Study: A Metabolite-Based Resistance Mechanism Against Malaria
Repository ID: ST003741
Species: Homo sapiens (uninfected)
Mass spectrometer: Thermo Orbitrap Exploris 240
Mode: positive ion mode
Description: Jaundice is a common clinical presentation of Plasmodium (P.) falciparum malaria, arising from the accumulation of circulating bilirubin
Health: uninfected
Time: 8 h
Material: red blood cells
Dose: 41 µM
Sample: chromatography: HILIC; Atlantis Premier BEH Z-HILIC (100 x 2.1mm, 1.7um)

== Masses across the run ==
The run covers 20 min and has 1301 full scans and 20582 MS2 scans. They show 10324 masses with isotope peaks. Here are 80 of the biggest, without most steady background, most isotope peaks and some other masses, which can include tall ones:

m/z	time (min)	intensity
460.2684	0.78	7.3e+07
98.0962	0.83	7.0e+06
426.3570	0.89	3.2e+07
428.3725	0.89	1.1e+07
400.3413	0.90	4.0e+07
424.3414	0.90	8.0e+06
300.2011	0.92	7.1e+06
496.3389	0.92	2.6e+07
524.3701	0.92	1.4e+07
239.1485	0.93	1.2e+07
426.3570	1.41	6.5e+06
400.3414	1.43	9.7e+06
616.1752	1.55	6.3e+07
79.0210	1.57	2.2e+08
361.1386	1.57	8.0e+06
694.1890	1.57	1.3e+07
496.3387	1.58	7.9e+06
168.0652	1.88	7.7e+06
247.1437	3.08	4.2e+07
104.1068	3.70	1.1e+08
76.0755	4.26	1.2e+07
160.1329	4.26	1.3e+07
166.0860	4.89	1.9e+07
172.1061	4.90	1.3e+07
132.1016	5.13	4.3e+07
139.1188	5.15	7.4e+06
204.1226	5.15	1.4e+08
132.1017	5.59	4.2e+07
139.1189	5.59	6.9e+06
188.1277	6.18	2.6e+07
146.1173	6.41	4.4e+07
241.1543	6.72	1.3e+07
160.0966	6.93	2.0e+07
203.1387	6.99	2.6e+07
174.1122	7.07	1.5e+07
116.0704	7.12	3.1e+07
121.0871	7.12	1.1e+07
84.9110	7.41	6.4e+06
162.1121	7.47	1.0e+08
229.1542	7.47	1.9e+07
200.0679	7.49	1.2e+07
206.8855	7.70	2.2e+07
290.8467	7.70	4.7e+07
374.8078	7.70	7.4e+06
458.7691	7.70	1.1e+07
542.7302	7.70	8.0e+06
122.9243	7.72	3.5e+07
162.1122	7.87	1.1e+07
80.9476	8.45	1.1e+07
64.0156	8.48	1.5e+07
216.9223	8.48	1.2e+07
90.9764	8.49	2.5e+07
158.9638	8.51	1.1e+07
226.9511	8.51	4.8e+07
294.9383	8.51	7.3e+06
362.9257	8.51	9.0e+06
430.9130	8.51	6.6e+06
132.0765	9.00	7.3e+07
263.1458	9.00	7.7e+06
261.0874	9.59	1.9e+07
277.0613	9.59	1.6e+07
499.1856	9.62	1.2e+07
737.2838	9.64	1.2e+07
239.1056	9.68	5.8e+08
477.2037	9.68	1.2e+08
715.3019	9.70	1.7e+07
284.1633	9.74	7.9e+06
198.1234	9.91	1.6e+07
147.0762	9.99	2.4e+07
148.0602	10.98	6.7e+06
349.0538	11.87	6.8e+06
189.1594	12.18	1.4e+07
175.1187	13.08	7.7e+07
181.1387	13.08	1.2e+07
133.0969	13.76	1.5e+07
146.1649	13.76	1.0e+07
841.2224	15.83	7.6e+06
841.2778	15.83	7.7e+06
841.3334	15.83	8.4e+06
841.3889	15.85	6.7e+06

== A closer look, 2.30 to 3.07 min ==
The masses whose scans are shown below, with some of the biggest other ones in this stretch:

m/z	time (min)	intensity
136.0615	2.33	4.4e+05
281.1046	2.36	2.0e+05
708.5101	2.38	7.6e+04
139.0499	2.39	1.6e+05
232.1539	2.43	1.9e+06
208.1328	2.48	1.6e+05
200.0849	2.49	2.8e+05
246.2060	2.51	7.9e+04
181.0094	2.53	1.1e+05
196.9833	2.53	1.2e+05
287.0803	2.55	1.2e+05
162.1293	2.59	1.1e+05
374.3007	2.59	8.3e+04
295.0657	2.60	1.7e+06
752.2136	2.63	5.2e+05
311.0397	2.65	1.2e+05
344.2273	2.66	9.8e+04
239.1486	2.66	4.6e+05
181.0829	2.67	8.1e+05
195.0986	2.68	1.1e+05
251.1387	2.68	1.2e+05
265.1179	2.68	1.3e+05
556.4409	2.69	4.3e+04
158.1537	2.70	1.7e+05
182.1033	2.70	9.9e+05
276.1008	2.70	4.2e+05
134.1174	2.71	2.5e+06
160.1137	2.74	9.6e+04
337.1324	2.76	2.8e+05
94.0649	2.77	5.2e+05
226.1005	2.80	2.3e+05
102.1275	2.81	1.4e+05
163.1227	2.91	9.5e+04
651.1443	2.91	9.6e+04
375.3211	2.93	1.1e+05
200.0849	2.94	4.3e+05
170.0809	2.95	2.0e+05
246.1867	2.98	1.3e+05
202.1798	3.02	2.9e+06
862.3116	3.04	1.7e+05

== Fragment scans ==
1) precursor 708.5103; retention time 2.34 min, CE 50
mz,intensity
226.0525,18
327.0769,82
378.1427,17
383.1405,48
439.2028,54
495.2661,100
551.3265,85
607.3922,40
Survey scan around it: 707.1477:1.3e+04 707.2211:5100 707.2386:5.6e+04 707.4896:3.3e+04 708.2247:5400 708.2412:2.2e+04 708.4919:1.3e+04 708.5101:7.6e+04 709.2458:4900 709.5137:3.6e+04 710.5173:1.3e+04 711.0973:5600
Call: Tentative formulas, best first: C44H71NO4P+, score 0.43.

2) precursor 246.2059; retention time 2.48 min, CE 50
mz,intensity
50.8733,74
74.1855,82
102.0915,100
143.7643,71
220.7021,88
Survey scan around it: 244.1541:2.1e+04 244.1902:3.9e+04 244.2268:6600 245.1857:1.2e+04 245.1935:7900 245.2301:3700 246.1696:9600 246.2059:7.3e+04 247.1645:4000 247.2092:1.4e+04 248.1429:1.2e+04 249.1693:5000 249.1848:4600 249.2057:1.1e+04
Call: Best ion formula, uncertain: C13H28NO3+. A better scan would help confirm this. Some main peaks are unassigned, so the spectrum may be mixed.

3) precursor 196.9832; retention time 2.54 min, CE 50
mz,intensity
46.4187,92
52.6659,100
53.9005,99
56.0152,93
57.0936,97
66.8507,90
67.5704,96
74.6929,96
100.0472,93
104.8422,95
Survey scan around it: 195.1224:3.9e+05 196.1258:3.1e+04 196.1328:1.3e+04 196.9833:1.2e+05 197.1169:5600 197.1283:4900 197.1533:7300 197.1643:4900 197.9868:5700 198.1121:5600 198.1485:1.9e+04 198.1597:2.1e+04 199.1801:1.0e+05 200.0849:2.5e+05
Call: Best ion formula, uncertain: C5H3KN4NaO+. Another ion of the same compound would help confirm this. Some main peaks are unassigned, so the spectrum may be mixed.

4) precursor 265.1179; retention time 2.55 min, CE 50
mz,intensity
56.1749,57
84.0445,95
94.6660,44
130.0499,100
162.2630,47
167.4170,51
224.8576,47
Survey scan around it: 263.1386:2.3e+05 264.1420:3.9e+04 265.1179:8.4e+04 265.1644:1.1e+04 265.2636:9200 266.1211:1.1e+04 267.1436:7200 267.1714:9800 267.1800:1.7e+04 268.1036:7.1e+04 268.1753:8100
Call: Tentatively Phenylacetylglutamine, NC(=O)CCC(NC(=O)Cc1ccccc1)C(=O)O or a related isomer (C13H16N2O4, [M+H]+). Some main peaks are unassigned, so the spectrum may be mixed.

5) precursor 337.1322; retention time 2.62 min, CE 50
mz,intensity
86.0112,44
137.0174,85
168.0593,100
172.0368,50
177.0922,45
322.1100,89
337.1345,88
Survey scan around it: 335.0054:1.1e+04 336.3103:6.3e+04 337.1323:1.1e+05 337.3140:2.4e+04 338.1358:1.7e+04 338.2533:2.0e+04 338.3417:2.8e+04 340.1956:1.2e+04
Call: Best ion formula, uncertain: C15H21N4O3S+.
Ranked candidates for C15H20N4O3S [M+H]+: CN(Cc1cn2ccsc2n1)C(=O)NC1CCC(C(=O)O)CC1 (in silico), p=0.14 | other, p=0.86
Peak formulas, by exact mass: 137.0174 C6H5N2S+ | 168.0593 C7H10N3S+ | 322.1100 C14H18N4O3S+• | 337.1345 C15H21N4O3S+ precursor

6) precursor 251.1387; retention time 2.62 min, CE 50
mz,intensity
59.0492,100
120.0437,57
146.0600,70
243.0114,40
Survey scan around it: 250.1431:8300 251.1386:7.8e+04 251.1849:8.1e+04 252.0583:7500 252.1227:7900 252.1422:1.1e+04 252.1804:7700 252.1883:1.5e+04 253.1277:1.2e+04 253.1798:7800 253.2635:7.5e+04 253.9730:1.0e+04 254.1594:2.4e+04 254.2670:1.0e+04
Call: Best ion formula, uncertain: C13H19N2O3+. The spectrum may be mixed.
Peak formulas, by exact mass: 59.0492 C3H7O+ | 120.0437 C7H6NO+ | 146.0600 C9H8NO+

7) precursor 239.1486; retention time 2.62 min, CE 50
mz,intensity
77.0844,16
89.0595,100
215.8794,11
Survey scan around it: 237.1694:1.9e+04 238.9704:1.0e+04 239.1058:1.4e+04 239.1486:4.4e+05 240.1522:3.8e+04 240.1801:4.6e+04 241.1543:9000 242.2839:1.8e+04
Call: Likely formula C10H22O6 ([M+H]+, ion C10H23O6+).
Ranked candidates for C10H22O6 [M+H]+: pentaethylene glycol, OCCOCCOCCOCCOCCO, p=0.50 | other, p=0.50
Peak formulas, by exact mass: 89.0595 C4H9O2+

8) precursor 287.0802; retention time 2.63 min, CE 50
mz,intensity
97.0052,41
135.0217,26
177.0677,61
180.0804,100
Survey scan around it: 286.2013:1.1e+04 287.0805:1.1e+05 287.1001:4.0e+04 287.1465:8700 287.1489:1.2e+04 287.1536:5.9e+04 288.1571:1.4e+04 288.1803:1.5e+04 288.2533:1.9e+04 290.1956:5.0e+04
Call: Best ion formula, uncertain: C9H21O6P2+. A better scan would help confirm this. The spectrum may be mixed.

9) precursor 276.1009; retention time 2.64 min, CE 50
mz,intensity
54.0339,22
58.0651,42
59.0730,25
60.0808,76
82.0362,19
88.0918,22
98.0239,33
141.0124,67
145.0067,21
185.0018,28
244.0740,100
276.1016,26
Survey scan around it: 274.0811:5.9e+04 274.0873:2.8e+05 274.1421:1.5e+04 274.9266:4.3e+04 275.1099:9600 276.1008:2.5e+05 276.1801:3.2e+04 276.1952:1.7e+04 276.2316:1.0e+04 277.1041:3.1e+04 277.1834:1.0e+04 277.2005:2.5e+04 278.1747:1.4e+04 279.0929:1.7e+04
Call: Best ion formula, uncertain: C10H18N3O4S+. A better scan would help confirm this.
Peak formulas, by exact mass: 54.0339 C3H4N+ | 58.0651 C3H8N+ | 60.0808 C3H10N+ | 98.0239 C4H4NO2+ | 141.0124 C5H5N2OS+ | 145.0067 C4H5N2O2S+ | 244.0740 C9H14N3O3S+ | 276.1016 C10H18N3O4S+ precursor

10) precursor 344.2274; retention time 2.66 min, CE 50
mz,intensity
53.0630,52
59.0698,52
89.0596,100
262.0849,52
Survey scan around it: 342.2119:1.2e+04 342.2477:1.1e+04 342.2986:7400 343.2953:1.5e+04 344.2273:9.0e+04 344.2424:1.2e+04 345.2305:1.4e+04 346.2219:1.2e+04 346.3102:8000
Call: Tentatively heptaethylene glycol, OCCOCCOCCOCCOCCOCCOCCO (C14H30O8, [M+NH4]+). Some main peaks are unassigned, so the spectrum may be mixed.

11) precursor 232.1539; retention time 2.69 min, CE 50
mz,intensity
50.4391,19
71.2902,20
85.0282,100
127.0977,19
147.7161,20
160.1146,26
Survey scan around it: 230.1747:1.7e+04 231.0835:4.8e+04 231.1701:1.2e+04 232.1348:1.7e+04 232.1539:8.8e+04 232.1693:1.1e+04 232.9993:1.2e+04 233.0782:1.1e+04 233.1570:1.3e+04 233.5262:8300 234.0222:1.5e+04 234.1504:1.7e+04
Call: Ion formula C11H22NO4+; adduct and structure open.

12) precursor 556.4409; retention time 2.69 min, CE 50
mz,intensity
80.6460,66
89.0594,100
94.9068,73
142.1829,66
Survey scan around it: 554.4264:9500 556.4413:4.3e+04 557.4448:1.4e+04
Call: Best ion formula, uncertain: C28H62NO9+. Some main peaks are unassigned, so the spectrum may be mixed.

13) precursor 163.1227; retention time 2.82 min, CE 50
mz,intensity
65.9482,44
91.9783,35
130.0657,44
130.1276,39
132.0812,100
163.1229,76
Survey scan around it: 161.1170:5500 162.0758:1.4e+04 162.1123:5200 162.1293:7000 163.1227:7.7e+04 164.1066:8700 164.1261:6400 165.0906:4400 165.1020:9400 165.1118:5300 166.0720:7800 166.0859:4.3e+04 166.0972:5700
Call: Tentatively Metanicotine, CNCCC=Cc1cccnc1 (C10H14N2, [M+H]+).

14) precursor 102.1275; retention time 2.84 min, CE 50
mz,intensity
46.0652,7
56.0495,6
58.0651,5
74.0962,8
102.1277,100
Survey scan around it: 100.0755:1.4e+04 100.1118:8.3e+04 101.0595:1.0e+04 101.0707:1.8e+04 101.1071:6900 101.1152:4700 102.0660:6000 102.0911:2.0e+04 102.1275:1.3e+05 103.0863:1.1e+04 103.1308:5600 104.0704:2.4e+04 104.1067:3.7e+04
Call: Likely formula C6H15N ([M+H]+, ion C6H16N+). Likely class: Organonitrogen compounds.
Ranked candidates for C6H15N [M+H]+: Triethylamine, CCN(CC)CC, p=0.41 | hexylamine, CCCCCCN, p=0.15 | methanidyl(pentan-2-yl)azanium, [CH2-][NH2+]C(C)CCC, p=0.05 | other, p=0.39
Peak formulas, by exact mass: 46.0652 C2H8N+ | 58.0651 C3H8N+ | 74.0962 C4H12N+ | 102.1277 C6H16N+ precursor

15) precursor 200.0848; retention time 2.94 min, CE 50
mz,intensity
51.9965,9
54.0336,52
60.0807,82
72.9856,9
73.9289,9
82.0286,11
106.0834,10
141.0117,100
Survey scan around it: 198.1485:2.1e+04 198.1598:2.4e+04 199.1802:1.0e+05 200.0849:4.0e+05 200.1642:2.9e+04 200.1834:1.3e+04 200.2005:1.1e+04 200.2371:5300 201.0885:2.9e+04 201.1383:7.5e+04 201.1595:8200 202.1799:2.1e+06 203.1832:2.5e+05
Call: Best ion formula, uncertain: C8H14N3OS+.
Peak formulas, by exact mass: 54.0336 C3H4N+ | 60.0807 C3H10N+ | 82.0286 C4H4NO+ | 141.0117 C5H5N2OS+

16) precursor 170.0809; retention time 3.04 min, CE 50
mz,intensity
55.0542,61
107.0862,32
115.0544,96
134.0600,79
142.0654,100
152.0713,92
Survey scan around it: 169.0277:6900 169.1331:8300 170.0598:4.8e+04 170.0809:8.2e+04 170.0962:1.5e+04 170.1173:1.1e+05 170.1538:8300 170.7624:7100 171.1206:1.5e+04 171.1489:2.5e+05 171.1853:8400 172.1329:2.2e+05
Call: Likely formula C8H11NO3 ([M+H]+, ion C8H12NO3+). The spectrum may be mixed.
Ranked candidates for C8H11NO3 [M+H]+: pyridoxine, Cc1ncc(CO)c(CO)c1O, p=0.43 | Norepinephrine, NCC(O)c1ccc(O)c(O)c1, p=0.06 | 2,5-bis(hydroxymethyl)-4-methylpyridin-3-ol, Cc1c(CO)cnc(CO)c1O, p=0.04 | other, p=0.47
Peak formulas, by exact mass: 55.0542 C4H7+ | 134.0600 C8H8NO+ | 152.0713 C8H10NO2+

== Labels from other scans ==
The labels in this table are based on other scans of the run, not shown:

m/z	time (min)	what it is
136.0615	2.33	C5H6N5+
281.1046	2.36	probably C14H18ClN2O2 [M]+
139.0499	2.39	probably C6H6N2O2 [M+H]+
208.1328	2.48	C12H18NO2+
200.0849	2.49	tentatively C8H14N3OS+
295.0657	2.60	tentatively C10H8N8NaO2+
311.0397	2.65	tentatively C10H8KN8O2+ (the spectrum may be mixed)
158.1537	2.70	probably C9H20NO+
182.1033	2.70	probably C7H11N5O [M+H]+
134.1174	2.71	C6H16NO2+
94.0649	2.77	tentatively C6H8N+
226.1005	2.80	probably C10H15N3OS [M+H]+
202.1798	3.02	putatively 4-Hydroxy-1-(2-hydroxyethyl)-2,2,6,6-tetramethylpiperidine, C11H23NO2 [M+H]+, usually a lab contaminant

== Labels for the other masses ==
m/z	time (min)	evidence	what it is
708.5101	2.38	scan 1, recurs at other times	unlabelled (perhaps background, or a peak's tail)
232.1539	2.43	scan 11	probably C11H22NO4+
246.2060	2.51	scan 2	tentatively C13H28NO3+ (the spectrum may be mixed)
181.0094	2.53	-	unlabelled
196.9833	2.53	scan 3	tentatively C5H3KN4NaO+ (the spectrum may be mixed)
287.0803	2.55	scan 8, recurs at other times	tentatively C9H21O6P2+ (the spectrum may be mixed) (perhaps background, or a peak's tail)
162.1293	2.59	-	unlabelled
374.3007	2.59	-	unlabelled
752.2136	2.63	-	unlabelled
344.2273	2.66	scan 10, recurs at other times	tentatively heptaethylene glycol, C14H30O8 [M+NH4]+ (the spectrum may be mixed), usually a lab contaminant (perhaps background, or a peak's tail)
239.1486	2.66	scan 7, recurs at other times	probably C10H22O6 [M+H]+ (perhaps background, or a peak's tail)
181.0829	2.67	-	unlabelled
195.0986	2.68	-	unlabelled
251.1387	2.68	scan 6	tentatively C13H19N2O3+ (the spectrum may be mixed)
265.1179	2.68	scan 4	tentatively Phenylacetylglutamine or an isomer, C13H16N2O4 [M+H]+ (the spectrum may be mixed)
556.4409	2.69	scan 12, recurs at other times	tentatively C28H62NO9+ (the spectrum may be mixed) (perhaps background, or a peak's tail)
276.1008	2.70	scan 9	tentatively C10H18N3O4S+
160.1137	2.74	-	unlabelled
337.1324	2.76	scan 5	tentatively C15H21N4O3S+
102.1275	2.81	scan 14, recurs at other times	probably C6H15N [M+H]+ (perhaps background, or a peak's tail)
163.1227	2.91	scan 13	tentatively Metanicotine, C10H14N2 [M+H]+
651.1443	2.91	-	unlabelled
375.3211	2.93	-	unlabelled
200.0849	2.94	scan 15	tentatively C8H14N3OS+
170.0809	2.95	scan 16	probably C8H11NO3 [M+H]+ (the spectrum may be mixed)
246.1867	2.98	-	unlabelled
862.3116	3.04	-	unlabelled